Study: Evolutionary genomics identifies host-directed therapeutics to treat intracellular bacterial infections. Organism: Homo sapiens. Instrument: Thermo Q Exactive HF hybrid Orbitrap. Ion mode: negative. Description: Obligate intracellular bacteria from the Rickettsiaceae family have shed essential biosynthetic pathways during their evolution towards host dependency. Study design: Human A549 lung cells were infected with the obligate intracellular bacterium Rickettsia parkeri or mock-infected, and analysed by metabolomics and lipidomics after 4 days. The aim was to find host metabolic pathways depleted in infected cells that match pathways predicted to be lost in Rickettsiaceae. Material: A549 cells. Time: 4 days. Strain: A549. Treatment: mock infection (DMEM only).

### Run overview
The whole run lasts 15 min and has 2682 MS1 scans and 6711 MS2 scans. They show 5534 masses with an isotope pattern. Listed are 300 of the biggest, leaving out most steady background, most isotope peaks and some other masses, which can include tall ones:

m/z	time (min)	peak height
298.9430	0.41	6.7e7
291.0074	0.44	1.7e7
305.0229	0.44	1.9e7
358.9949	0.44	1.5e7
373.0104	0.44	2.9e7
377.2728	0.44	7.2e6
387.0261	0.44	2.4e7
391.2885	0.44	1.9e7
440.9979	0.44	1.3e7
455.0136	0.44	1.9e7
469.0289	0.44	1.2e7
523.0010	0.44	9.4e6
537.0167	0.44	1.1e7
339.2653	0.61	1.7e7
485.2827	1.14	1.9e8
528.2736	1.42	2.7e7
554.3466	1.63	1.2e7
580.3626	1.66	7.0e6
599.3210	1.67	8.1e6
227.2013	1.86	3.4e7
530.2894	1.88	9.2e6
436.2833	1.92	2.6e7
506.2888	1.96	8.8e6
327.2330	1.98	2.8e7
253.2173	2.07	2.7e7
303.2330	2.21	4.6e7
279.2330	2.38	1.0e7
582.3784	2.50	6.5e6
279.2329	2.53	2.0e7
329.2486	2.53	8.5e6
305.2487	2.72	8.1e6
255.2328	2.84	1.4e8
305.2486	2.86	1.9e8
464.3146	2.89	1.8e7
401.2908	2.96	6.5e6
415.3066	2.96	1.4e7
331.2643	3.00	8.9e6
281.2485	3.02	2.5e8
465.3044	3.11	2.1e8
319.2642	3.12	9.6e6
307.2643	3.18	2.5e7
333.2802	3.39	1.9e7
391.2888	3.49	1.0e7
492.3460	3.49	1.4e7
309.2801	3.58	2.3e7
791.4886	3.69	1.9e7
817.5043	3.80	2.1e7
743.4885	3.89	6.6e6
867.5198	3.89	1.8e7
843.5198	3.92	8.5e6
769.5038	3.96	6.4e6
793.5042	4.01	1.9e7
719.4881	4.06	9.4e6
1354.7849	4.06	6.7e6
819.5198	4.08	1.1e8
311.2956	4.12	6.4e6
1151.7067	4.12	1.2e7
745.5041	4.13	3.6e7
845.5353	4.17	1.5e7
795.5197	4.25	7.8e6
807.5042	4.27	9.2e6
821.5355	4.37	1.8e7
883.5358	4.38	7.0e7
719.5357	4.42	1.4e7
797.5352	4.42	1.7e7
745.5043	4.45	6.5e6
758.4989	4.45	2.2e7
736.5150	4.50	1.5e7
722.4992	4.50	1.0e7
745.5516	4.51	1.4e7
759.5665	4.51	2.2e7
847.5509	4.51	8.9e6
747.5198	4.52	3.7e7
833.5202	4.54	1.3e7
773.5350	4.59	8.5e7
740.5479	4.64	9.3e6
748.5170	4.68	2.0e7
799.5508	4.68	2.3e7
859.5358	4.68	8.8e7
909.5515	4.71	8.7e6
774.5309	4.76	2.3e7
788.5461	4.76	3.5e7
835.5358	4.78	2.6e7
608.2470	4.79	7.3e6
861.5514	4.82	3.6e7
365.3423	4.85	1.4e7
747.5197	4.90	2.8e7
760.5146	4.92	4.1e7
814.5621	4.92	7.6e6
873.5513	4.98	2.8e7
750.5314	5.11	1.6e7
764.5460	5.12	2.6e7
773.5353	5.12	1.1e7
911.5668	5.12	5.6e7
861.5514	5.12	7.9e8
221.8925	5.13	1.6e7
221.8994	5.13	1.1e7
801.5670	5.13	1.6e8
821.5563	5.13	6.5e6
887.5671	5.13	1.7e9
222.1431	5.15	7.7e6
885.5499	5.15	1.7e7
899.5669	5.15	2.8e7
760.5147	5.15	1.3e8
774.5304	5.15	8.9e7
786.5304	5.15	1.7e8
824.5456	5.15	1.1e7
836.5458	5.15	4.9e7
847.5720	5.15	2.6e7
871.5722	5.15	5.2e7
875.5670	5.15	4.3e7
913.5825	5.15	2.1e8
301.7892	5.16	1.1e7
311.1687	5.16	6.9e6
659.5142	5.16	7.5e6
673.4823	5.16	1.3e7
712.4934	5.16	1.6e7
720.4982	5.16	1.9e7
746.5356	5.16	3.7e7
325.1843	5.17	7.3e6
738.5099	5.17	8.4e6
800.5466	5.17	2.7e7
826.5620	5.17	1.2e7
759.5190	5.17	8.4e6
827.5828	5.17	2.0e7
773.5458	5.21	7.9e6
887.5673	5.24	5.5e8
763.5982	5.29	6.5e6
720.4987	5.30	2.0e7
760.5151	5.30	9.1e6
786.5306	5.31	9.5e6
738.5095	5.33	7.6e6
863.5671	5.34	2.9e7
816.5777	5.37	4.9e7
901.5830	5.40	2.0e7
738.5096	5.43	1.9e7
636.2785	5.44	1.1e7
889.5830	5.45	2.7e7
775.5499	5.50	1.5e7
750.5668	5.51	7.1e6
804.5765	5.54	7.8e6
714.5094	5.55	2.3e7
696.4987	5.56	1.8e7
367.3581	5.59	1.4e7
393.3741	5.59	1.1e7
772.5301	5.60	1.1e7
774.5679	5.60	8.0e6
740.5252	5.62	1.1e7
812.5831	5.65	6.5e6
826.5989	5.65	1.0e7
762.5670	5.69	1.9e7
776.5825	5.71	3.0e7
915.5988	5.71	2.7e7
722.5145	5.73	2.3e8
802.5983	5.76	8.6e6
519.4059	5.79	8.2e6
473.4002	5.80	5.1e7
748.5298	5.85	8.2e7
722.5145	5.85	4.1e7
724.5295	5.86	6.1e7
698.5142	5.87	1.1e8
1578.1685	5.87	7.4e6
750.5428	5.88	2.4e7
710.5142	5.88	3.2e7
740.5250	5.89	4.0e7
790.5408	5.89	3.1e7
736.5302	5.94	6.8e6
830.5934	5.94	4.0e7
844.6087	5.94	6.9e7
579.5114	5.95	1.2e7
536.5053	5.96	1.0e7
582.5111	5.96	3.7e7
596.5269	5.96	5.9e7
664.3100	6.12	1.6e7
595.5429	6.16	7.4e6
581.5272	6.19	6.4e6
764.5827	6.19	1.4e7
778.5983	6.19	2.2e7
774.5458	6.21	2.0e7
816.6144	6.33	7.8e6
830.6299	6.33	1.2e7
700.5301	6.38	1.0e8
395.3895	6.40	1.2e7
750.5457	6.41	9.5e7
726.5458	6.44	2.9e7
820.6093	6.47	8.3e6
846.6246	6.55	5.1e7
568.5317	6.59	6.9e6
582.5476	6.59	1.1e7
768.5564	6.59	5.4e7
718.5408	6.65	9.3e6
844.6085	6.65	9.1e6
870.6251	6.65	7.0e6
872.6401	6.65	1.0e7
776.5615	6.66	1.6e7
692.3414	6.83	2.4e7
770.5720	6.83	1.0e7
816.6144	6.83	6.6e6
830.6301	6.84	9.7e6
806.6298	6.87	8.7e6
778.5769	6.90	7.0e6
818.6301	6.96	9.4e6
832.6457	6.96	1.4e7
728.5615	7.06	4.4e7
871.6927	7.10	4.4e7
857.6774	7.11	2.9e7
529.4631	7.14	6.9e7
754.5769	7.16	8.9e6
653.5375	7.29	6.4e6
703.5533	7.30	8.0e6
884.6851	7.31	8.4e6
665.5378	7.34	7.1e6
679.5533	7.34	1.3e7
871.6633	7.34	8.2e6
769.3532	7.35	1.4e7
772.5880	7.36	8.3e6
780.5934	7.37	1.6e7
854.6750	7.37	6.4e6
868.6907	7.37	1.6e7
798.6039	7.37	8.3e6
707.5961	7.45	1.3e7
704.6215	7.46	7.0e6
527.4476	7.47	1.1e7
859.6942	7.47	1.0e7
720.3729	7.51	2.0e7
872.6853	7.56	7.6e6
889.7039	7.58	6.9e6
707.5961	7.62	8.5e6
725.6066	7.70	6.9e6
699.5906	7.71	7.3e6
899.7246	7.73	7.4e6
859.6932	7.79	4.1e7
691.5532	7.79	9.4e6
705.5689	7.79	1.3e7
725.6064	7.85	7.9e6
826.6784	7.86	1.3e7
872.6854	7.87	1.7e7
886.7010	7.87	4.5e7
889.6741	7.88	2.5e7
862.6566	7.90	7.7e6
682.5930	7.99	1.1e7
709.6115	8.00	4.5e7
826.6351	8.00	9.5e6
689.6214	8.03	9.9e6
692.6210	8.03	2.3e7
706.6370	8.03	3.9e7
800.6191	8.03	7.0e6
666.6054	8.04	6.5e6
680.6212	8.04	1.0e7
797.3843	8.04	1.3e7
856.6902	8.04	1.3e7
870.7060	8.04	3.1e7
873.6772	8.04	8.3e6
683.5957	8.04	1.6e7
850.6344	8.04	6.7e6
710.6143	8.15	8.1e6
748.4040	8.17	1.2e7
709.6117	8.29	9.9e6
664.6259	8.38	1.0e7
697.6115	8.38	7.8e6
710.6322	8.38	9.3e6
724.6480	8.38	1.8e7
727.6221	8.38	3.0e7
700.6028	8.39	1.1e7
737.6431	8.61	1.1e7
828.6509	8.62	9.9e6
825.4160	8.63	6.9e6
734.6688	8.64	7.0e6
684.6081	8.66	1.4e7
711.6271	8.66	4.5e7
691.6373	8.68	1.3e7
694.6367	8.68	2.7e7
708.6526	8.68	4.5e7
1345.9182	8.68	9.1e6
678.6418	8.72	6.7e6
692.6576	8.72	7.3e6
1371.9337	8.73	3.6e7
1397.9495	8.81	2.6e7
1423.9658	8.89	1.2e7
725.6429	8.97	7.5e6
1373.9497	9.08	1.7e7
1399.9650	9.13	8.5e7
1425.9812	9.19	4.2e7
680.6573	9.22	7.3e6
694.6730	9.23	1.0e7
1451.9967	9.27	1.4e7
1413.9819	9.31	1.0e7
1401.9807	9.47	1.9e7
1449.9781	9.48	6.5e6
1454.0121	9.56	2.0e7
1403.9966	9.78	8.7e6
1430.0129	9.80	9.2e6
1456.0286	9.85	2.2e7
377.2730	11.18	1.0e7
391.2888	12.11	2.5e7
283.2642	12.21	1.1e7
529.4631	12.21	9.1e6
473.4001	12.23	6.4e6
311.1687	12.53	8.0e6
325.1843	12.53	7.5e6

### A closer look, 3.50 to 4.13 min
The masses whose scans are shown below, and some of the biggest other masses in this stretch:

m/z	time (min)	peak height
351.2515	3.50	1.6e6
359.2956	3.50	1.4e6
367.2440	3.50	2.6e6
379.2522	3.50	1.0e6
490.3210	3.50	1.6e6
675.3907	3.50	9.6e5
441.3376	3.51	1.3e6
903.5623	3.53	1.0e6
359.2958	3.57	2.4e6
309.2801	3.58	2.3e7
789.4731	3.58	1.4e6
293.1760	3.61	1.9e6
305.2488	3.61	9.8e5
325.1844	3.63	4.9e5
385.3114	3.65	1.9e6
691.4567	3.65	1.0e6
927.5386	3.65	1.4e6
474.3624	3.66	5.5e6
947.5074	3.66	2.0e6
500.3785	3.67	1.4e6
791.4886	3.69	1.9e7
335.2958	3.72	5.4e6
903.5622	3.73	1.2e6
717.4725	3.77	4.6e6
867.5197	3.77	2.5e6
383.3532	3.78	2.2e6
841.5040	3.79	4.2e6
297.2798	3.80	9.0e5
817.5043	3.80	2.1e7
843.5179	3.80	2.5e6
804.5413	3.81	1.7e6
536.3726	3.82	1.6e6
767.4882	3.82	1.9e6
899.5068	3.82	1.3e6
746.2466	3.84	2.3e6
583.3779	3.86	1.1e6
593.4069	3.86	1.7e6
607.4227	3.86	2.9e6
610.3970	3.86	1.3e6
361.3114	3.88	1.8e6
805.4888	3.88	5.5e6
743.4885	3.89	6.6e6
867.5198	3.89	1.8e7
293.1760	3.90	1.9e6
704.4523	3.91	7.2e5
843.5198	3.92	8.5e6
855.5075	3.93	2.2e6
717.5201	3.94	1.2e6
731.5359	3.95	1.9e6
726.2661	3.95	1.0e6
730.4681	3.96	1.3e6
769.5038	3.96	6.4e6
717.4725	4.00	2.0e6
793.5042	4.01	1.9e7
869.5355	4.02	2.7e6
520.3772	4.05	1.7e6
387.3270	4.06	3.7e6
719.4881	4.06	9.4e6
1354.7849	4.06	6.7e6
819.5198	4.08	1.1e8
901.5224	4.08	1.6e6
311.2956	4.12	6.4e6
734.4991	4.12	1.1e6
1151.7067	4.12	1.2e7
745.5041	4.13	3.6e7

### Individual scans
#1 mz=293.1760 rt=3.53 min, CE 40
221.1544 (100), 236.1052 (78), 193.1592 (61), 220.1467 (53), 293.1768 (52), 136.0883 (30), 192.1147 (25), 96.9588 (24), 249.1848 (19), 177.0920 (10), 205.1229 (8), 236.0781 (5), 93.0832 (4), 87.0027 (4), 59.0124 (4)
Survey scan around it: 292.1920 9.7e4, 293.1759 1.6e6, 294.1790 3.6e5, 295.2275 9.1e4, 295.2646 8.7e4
Precursor ion composition C17H25O4-; no structure assigned.
Annotated peaks: 293.1768 precursor | 249.1848 C16H25O2- (loss of CO2) | 236.1052 C13H16O4-• | 221.1544 C14H21O2- (loss of C3H4O2) | 220.1467 C14H20O2-• | 205.1229 C13H17O2- (loss of C4H8O2) | 193.1592 C13H21O- | 192.1147 C12H16O2-• | 177.0920 C11H13O2- | 136.0883 C9H12O-•

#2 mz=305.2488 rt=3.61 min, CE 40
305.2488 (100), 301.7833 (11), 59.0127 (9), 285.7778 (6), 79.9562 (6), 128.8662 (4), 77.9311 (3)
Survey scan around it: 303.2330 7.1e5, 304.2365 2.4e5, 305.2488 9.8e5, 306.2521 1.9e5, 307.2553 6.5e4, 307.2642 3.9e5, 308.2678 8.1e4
Tentative composition C20H33O2-. A better scan would help confirm this.

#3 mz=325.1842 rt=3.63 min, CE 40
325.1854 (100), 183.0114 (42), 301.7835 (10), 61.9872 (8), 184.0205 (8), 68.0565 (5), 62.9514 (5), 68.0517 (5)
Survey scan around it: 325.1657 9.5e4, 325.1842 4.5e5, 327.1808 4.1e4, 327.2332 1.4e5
Composition C18H29O3S-; not identified further. Likely class: Benzene and substituted derivatives.
Annotated peaks: 325.1854 precursor | 184.0205 C8H8O3S-• | 183.0114 C8H7O3S-

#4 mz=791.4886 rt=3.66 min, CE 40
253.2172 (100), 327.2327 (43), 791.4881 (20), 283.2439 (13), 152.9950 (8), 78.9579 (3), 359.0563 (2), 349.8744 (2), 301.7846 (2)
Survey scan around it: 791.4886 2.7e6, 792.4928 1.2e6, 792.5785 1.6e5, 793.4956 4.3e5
Fragments are those of a phosphatidylglycerol (or its isomer BMP). Mass fits PG 16:1_22:6, C44H73O10P, as [M-H]-.
Annotated peaks: 791.4881 precursor | 327.2327 C22H31O2- | 253.2172 C16H29O2- | 152.9950 C3H6O5P-

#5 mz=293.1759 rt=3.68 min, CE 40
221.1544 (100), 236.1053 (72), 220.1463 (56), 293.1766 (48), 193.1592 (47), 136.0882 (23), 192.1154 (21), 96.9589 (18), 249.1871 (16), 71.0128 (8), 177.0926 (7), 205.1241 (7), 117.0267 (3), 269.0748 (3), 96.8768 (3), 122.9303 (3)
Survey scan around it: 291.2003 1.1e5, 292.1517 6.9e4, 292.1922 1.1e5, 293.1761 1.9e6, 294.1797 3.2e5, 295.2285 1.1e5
Precursor ion composition C17H25O4-; no structure assigned.
Annotated peaks: 293.1766 precursor | 236.1053 C13H16O4-• | 221.1544 C14H21O2- (loss of C3H4O2) | 220.1463 C14H20O2-• | 205.1241 C13H17O2- (loss of C4H8O2) | 193.1592 C13H21O- | 192.1154 C12H16O2-• | 177.0926 C11H13O2- | 71.0128 C3H3O2-

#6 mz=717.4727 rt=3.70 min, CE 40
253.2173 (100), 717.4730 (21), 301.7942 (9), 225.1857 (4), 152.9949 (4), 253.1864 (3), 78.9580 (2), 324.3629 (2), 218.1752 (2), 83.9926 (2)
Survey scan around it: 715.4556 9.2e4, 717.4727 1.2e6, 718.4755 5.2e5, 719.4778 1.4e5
Lipid: PG 16:1_16:1 (C38H71O10P, [M-H]-).
Annotated peaks: 717.4730 precursor | 253.2173 C16H29O2- | 225.1857 C14H25O2-

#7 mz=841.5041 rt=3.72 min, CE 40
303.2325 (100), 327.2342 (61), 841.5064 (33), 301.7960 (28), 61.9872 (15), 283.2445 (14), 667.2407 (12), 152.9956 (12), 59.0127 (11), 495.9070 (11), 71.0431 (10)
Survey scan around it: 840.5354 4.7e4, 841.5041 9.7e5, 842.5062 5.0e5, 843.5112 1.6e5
PG 20:4_22:6, C48H75O10P, [M-H]-; phosphatidylglycerol (or its isomer BMP) by its class-specific fragments. Chain lengths come from the fragments; sn-positions and double-bond positions are open.
Annotated peaks: 841.5064 precursor | 303.2325 C20H31O2- | 152.9956 C3H6O5P-

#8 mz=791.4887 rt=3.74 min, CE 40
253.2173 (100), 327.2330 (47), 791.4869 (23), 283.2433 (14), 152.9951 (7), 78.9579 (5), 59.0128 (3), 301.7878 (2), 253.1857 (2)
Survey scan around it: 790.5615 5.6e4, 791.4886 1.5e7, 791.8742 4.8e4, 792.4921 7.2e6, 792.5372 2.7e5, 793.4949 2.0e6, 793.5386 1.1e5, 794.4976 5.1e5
Lipid: PG 16:1_22:6 (C44H73O10P, [M-H]-).
Annotated peaks: 791.4869 precursor | 327.2330 C22H31O2- | 283.2433 C21H31- | 253.2173 C16H29O2- | 152.9951 C3H6O5P-

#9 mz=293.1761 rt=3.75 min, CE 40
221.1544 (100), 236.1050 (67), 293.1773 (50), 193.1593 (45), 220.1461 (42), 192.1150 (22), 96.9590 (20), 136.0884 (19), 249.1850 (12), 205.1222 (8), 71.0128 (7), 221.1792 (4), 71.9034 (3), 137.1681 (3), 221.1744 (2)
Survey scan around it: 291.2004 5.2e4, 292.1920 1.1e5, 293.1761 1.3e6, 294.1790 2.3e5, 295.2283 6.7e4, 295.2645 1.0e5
The ion is best explained as C17H25O4-.
Annotated peaks: 293.1773 precursor | 249.1850 C16H25O2- (loss of CO2) | 236.1050 C13H16O4-• | 221.1544 C14H21O2- (loss of C3H4O2) | 220.1461 C14H20O2-• | 193.1593 C13H21O- | 192.1150 C12H16O2-• | 136.0884 C9H12O-• | 71.0128 C3H3O2-

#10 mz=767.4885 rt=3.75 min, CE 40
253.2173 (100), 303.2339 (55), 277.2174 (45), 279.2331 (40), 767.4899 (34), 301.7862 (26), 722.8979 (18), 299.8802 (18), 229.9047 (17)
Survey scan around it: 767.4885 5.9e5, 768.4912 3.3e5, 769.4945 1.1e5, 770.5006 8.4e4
Ion C42H72O10P-, likely [M-H]- of C42H73O10P; structure open.
Annotated peaks: 767.4899 precursor | 279.2331 C18H31O2- | 277.2174 C18H29O2- | 253.2173 C16H29O2-

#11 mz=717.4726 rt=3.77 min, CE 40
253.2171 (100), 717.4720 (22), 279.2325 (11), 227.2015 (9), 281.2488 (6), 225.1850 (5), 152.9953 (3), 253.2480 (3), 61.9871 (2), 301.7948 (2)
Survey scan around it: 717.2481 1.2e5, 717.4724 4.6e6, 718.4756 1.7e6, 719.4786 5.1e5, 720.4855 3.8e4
The fragments point to phosphatidylglycerol (or its isomer BMP): PG 16:1_16:1, C38H71O10P, [M-H]-. Chain lengths come from the fragments; sn-positions and double-bond positions are open.
Annotated peaks: 717.4720 precursor | 281.2488 C18H33O2- | 279.2325 C18H31O2- | 253.2171 C16H29O2- | 227.2015 C14H27O2- | 225.1850 C14H25O2-

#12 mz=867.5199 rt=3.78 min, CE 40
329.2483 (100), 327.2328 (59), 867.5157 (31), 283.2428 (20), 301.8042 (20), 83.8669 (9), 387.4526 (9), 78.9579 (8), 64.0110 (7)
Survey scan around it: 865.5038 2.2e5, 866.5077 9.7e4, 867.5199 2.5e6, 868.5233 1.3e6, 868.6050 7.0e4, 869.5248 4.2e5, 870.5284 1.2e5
Ion C50H76O10P-, likely [M-H]- of C50H77O10P; structure open. Likely class: Glycerophospholipids.
Annotated peaks: 867.5157 precursor | 329.2483 C22H33O2- | 327.2328 C22H31O2- | 283.2428 C21H31-

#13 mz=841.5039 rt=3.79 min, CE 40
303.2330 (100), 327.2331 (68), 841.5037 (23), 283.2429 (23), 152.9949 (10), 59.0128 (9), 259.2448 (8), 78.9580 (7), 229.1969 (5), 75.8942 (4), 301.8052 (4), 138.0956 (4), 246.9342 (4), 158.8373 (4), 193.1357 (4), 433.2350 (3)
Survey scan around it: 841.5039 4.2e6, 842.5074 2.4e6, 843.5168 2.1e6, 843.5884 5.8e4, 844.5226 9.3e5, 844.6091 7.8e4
Level 3: PG 20:4_22:6 | C48H75O10P | [M-H]-.
Annotated peaks: 841.5037 precursor | 327.2331 C22H31O2- | 303.2330 C20H31O2- | 283.2429 C21H31- | 229.1969 C17H25- | 152.9949 C3H6O5P- | 78.9580 O3P- | 59.0128 C2H3O2-

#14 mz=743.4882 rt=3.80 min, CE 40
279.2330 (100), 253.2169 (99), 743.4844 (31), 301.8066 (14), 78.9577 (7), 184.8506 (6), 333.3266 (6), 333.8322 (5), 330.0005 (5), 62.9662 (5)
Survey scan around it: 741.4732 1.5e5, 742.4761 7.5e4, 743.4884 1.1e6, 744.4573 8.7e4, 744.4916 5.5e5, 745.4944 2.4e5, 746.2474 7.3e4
Ion C40H72O10P-, likely [M-H]- of C40H73O10P; structure open.
Annotated peaks: 743.4844 precursor | 279.2330 C18H31O2- | 253.2169 C16H29O2-

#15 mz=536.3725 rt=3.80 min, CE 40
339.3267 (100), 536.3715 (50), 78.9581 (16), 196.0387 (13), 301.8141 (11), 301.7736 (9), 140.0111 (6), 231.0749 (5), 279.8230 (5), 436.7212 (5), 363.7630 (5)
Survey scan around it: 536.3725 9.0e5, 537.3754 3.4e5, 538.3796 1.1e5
Fragments are those of a lysophosphatidylethanolamine. Mass fits LPE 22:0, C27H56NO7P, as [M-H]-.
Annotated peaks: 536.3715 precursor | 339.3267 C22H43O2- | 196.0387 C5H11NO5P- | 140.0111 C2H7NO4P- | 78.9581 O3P-

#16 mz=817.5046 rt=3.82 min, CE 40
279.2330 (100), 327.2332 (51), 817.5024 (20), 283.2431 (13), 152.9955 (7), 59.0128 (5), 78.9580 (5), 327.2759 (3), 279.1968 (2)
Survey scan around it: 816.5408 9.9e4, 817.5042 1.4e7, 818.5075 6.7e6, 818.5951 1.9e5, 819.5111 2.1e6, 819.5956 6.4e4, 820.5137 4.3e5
PG 18:2_22:6, C46H75O10P, [M-H]-; phosphatidylglycerol (or its isomer BMP) by its class-specific fragments.
Annotated peaks: 817.5024 precursor | 327.2332 C22H31O2- | 283.2431 C21H31- | 279.2330 C18H31O2- | 152.9955 C3H6O5P- | 78.9580 O3P- | 59.0128 C2H3O2-

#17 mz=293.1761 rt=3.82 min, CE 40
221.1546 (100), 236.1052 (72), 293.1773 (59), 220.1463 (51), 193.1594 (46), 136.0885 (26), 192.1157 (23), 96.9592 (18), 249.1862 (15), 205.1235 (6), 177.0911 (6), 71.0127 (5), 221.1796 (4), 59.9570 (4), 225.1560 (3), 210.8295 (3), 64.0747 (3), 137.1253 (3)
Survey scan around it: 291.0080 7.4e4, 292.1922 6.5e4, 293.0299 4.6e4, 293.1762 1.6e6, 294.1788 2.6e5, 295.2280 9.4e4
Level 4: C17H25O4-.
Annotated peaks: 293.1773 precursor | 249.1862 C16H25O2- (loss of CO2) | 236.1052 C13H16O4-• | 221.1546 C14H21O2- (loss of C3H4O2) | 220.1463 C14H20O2-• | 205.1235 C13H17O2- (loss of C4H8O2) | 193.1594 C13H21O- | 192.1157 C12H16O2-• | 177.0911 C11H13O2- | 136.0885 C9H12O-•

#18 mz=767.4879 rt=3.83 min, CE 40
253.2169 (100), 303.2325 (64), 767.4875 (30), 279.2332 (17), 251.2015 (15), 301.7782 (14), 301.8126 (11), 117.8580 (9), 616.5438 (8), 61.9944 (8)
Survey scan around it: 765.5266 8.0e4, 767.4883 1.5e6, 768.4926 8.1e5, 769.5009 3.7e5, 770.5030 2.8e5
Ion C42H72O10P-, likely [M-H]- of C42H73O10P; structure open. Likely class: Glycerophospholipids.
Annotated peaks: 767.4875 precursor | 303.2325 C20H31O2- | 279.2332 C18H31O2- | 253.2169 C16H29O2- | 251.2015 C16H27O2-

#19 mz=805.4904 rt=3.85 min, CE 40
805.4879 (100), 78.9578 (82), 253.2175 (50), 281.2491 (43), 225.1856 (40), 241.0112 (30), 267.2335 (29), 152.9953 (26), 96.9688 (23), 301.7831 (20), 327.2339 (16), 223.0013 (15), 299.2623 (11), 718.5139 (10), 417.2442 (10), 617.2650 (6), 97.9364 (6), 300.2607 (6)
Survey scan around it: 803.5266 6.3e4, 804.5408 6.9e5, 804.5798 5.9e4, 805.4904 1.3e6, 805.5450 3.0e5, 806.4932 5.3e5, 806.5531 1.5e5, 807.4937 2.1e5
[M-H]- of PI 32:2, C41H75O13P (rule-based lipid annotation).
Annotated peaks: 805.4879 precursor | 417.2442 C28H33O3- | 281.2491 C18H33O2- | 267.2335 C17H31O2- | 253.2175 C16H29O2- | 241.0112 C6H10O8P- | 225.1856 C14H25O2- | 223.0013 C6H8O7P- | 152.9953 C3H6O5P- | 96.9688 H2O4P-

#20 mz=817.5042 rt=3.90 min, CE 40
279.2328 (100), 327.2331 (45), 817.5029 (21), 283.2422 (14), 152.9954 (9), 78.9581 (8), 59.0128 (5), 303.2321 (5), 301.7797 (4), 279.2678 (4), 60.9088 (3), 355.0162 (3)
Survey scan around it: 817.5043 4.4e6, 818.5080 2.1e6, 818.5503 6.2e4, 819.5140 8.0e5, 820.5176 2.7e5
phosphatidylglycerol (or its isomer BMP); PG 18:2_22:6; C46H75O10P; [M-H]-.
Annotated peaks: 817.5029 precursor | 327.2331 C22H31O2- | 303.2321 C20H31O2- | 283.2422 C21H31- | 279.2328 C18H31O2- | 152.9954 C3H6O5P- | 78.9581 O3P-

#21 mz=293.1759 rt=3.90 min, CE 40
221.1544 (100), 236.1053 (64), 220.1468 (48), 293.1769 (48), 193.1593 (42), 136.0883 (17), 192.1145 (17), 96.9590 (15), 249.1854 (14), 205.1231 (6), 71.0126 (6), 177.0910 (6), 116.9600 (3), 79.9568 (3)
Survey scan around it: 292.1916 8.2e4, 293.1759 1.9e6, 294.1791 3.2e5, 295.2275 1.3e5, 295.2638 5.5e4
The ion is best explained as C17H25O4-.
Annotated peaks: 293.1769 precursor | 249.1854 C16H25O2- (loss of CO2) | 236.1053 C13H16O4-• | 221.1544 C14H21O2- (loss of C3H4O2) | 220.1468 C14H20O2-• | 205.1231 C13H17O2- (loss of C4H8O2) | 193.1593 C13H21O- | 192.1145 C12H16O2-• | 177.0910 C11H13O2- | 136.0883 C9H12O-•

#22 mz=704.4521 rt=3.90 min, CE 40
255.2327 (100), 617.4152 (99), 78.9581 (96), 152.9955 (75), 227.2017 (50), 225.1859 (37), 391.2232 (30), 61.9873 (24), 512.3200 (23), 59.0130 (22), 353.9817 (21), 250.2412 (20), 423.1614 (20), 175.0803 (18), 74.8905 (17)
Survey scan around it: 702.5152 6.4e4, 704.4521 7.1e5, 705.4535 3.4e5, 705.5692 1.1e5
[M-H]- of PS 14:1_16:0, C36H68NO10P (rule-based lipid annotation).
Annotated peaks: 255.2327 C16H31O2- | 227.2017 C14H27O2- | 225.1859 C14H25O2- | 152.9955 C3H6O5P- | 78.9581 O3P- | 59.0130 C2H3O2-

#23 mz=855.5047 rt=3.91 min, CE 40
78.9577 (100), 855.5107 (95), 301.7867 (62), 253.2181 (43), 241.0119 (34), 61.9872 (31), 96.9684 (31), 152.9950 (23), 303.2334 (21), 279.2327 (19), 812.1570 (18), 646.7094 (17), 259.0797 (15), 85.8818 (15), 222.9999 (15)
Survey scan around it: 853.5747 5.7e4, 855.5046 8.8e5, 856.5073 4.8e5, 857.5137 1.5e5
Lipid: PI 16:1_20:4 (C45H77O13P, [M-H]-). Chain lengths come from the fragments; sn-positions and double-bond positions are open.
Annotated peaks: 855.5107 precursor | 303.2334 C20H31O2- | 279.2327 C18H31O2- | 241.0119 C6H10O8P- | 152.9950 C3H6O5P-

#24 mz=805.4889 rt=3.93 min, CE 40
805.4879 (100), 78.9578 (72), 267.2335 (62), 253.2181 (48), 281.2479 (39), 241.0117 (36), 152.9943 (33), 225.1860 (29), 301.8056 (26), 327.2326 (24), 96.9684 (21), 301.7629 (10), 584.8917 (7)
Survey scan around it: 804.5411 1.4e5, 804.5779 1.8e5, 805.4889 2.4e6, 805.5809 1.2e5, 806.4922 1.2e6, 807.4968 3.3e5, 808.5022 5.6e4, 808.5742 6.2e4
[M-H]- of PI 32:2, C41H75O13P (rule-based lipid annotation).
Annotated peaks: 805.4879 precursor | 327.2326 C22H31O2- | 281.2479 C18H33O2- | 267.2335 C17H31O2- | 241.0117 C6H10O8P- | 225.1860 C14H25O2-

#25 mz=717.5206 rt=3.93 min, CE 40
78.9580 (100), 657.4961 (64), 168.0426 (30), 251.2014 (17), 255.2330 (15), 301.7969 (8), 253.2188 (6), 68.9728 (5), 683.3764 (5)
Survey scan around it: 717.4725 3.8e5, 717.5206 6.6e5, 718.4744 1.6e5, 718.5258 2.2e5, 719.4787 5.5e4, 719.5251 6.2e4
[M+HCOO]- of SM 32:2;O2, C37H73N2O6P (rule-based lipid annotation).
Annotated peaks: 657.4961 C36H70N2O6P- (loss of C2H4O2) | 255.2330 C16H31O2- | 251.2014 C16H27O2- | 168.0426 C4H11NO4P-

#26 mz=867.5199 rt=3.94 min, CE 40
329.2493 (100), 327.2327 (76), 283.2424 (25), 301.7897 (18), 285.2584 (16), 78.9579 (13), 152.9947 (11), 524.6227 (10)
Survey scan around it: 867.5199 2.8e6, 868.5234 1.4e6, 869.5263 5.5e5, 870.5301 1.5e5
Level 3: PG 22:5_22:6 | C50H77O10P | [M-H]-.
Annotated peaks: 327.2327 C22H31O2- | 285.2584 C21H33- | 283.2424 C21H31- | 152.9947 C3H6O5P-

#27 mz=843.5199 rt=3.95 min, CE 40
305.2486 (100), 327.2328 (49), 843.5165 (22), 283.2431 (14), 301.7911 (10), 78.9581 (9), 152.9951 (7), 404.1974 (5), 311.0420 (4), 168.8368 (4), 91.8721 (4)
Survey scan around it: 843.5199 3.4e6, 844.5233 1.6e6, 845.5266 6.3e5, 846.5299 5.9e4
PG 20:3_22:6, C48H77O10P, [M-H]-; phosphatidylglycerol (or its isomer BMP) by its class-specific fragments.
Annotated peaks: 843.5165 precursor | 327.2328 C22H31O2- | 305.2486 C20H33O2- | 283.2431 C21H31- | 152.9951 C3H6O5P- | 78.9581 O3P-

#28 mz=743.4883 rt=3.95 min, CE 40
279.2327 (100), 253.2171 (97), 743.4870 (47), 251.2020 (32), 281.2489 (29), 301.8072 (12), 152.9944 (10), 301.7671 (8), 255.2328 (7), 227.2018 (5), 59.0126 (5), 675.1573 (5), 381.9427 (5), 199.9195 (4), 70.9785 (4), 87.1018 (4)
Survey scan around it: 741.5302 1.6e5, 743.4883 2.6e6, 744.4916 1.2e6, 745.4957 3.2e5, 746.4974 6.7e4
[M-H]- of PG 16:1_18:2, C40H73O10P (rule-based lipid annotation). Double-bond positions are not determined.
Annotated peaks: 743.4870 precursor | 281.2489 C18H33O2- | 279.2327 C18H31O2- | 255.2328 C16H31O2- | 253.2171 C16H29O2- | 251.2020 C16H27O2- | 227.2018 C14H27O2-

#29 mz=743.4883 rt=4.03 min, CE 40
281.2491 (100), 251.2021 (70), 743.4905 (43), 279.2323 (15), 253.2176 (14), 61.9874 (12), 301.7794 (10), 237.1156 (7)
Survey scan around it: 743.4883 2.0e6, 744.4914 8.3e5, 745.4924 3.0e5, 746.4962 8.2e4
Composition C40H72O10P-; not identified further. Likely class: Glycerophospholipids.
Annotated peaks: 743.4905 precursor | 281.2491 C18H33O2- | 279.2323 C18H31O2- | 253.2176 C16H29O2- | 251.2021 C16H27O2-

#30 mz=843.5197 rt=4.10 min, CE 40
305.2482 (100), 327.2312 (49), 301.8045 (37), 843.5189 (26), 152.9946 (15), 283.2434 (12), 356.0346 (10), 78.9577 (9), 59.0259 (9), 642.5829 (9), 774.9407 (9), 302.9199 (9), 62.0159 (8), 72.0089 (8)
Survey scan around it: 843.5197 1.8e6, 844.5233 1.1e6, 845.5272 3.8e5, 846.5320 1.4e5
Lipid: PG 20:3_22:6 (C48H77O10P, [M-H]-). Double-bond positions are not determined.
Annotated peaks: 843.5189 precursor | 327.2312 C15H36O5P- | 305.2482 C20H33O2- | 283.2434 C21H31-

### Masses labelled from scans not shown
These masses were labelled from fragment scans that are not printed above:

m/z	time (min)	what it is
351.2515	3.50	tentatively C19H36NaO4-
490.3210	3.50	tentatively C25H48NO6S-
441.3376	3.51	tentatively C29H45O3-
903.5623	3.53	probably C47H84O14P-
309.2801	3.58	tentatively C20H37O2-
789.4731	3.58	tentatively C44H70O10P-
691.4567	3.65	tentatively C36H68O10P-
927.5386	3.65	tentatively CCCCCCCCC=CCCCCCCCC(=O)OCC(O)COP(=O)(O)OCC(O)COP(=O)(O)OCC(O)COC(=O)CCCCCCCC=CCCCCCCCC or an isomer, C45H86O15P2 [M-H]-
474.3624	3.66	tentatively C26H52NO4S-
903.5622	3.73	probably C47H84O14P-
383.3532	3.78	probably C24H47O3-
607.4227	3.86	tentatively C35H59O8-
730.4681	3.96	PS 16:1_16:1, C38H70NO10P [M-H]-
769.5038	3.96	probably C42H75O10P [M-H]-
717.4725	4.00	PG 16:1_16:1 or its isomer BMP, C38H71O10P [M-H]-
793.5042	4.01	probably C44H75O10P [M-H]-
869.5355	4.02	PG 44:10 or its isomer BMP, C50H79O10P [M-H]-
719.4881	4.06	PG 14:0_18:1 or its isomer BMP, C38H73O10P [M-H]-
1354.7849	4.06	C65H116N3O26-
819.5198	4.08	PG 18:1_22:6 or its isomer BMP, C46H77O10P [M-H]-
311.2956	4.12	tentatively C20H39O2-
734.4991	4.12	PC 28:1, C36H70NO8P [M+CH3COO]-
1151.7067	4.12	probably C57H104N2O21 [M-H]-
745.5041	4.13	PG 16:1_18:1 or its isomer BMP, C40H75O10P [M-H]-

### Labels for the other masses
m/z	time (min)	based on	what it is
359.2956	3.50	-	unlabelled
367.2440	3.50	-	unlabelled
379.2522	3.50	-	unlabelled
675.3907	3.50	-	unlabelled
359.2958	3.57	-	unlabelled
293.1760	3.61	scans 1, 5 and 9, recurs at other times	C17H25O4- (perhaps background, or a peak's tail)
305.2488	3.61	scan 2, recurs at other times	tentatively C20H33O2- (perhaps background, or a peak's tail)
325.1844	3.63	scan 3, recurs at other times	C18H29O3S- (perhaps background, or a peak's tail)
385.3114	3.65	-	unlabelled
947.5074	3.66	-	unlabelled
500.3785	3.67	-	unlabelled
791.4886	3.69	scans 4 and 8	PG 16:1_22:6 or its isomer BMP, C44H73O10P [M-H]-
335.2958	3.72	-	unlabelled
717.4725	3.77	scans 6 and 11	PG 16:1_16:1 or its isomer BMP, C38H71O10P [M-H]-
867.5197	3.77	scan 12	probably C50H77O10P [M-H]-
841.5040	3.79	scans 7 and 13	PG 20:4_22:6 or its isomer BMP, C48H75O10P [M-H]-
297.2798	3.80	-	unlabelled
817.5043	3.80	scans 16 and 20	PG 18:2_22:6 or its isomer BMP, C46H75O10P [M-H]-
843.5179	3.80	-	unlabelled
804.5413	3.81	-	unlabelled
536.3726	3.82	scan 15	LPE 22:0, C27H56NO7P [M-H]-
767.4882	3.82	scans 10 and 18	probably C42H73O10P [M-H]-
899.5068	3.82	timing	probably [M-H+CH3COONa]- of the molecule that gives 817.5043 (PG 18:2_22:6 or its isomer BMP)
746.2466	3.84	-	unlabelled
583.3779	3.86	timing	probably [M+Cl]- of the molecule that gives 607.4227 (tentatively C33H56O6)
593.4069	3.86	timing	probably [M+HCOO]- of the molecule that gives 607.4227 (tentatively C33H56O6)
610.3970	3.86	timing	probably [M+NO3]- of the molecule that gives 607.4227 (tentatively C33H56O6)
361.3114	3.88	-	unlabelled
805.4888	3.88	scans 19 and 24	PI 32:2, C41H75O13P [M-H]-
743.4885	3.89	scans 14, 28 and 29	PG 16:1_18:2 or its isomer BMP, C40H73O10P [M-H]-
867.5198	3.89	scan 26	PG 22:5_22:6 or its isomer BMP, C50H77O10P [M-H]-
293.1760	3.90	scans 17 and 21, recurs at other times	C17H25O4- (perhaps background, or a peak's tail)
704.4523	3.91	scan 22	PS 14:1_16:0, C36H68NO10P [M-H]-
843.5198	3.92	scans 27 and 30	PG 20:3_22:6 or its isomer BMP, C48H77O10P [M-H]-
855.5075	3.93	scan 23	PI 16:1_20:4, C45H77O13P [M-H]-
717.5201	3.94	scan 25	SM 32:2;O2, C37H73N2O6P [M+HCOO]-
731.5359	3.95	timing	probably [M+CH3COO]- of the molecule that gives 717.5201 (SM 32:2;O2)
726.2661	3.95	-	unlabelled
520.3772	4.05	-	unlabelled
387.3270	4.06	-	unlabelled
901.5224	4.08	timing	probably [M-H+CH3COONa]- of the molecule that gives 819.5198 (PG 18:1_22:6 or its isomer BMP)

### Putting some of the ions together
- At 3.80 min, 2 masses probably come from one molecule, PG 18:2_22:6 or its isomer BMP (C46H75O10P): 817.5043 [M-H]- and 899.5068 [M-H+CH3COONa]-.
- At 3.86 min, 4 masses probably come from one molecule, C33H56O6: 607.4227 [M+CH3COO]-, 593.4069 [M+HCOO]-, 583.3779 [M+Cl]- and 610.3970 [M+NO3]-.
- At 3.94 min, 2 masses probably come from one molecule, SM 32:2;O2 (C37H73N2O6P): 717.5201 [M+HCOO]- and 731.5359 [M+CH3COO]-.
- At 4.08 min, 2 masses probably come from one molecule, PG 18:1_22:6 or its isomer BMP (C46H77O10P): 819.5198 [M-H]- and 901.5224 [M-H+CH3COONa]-.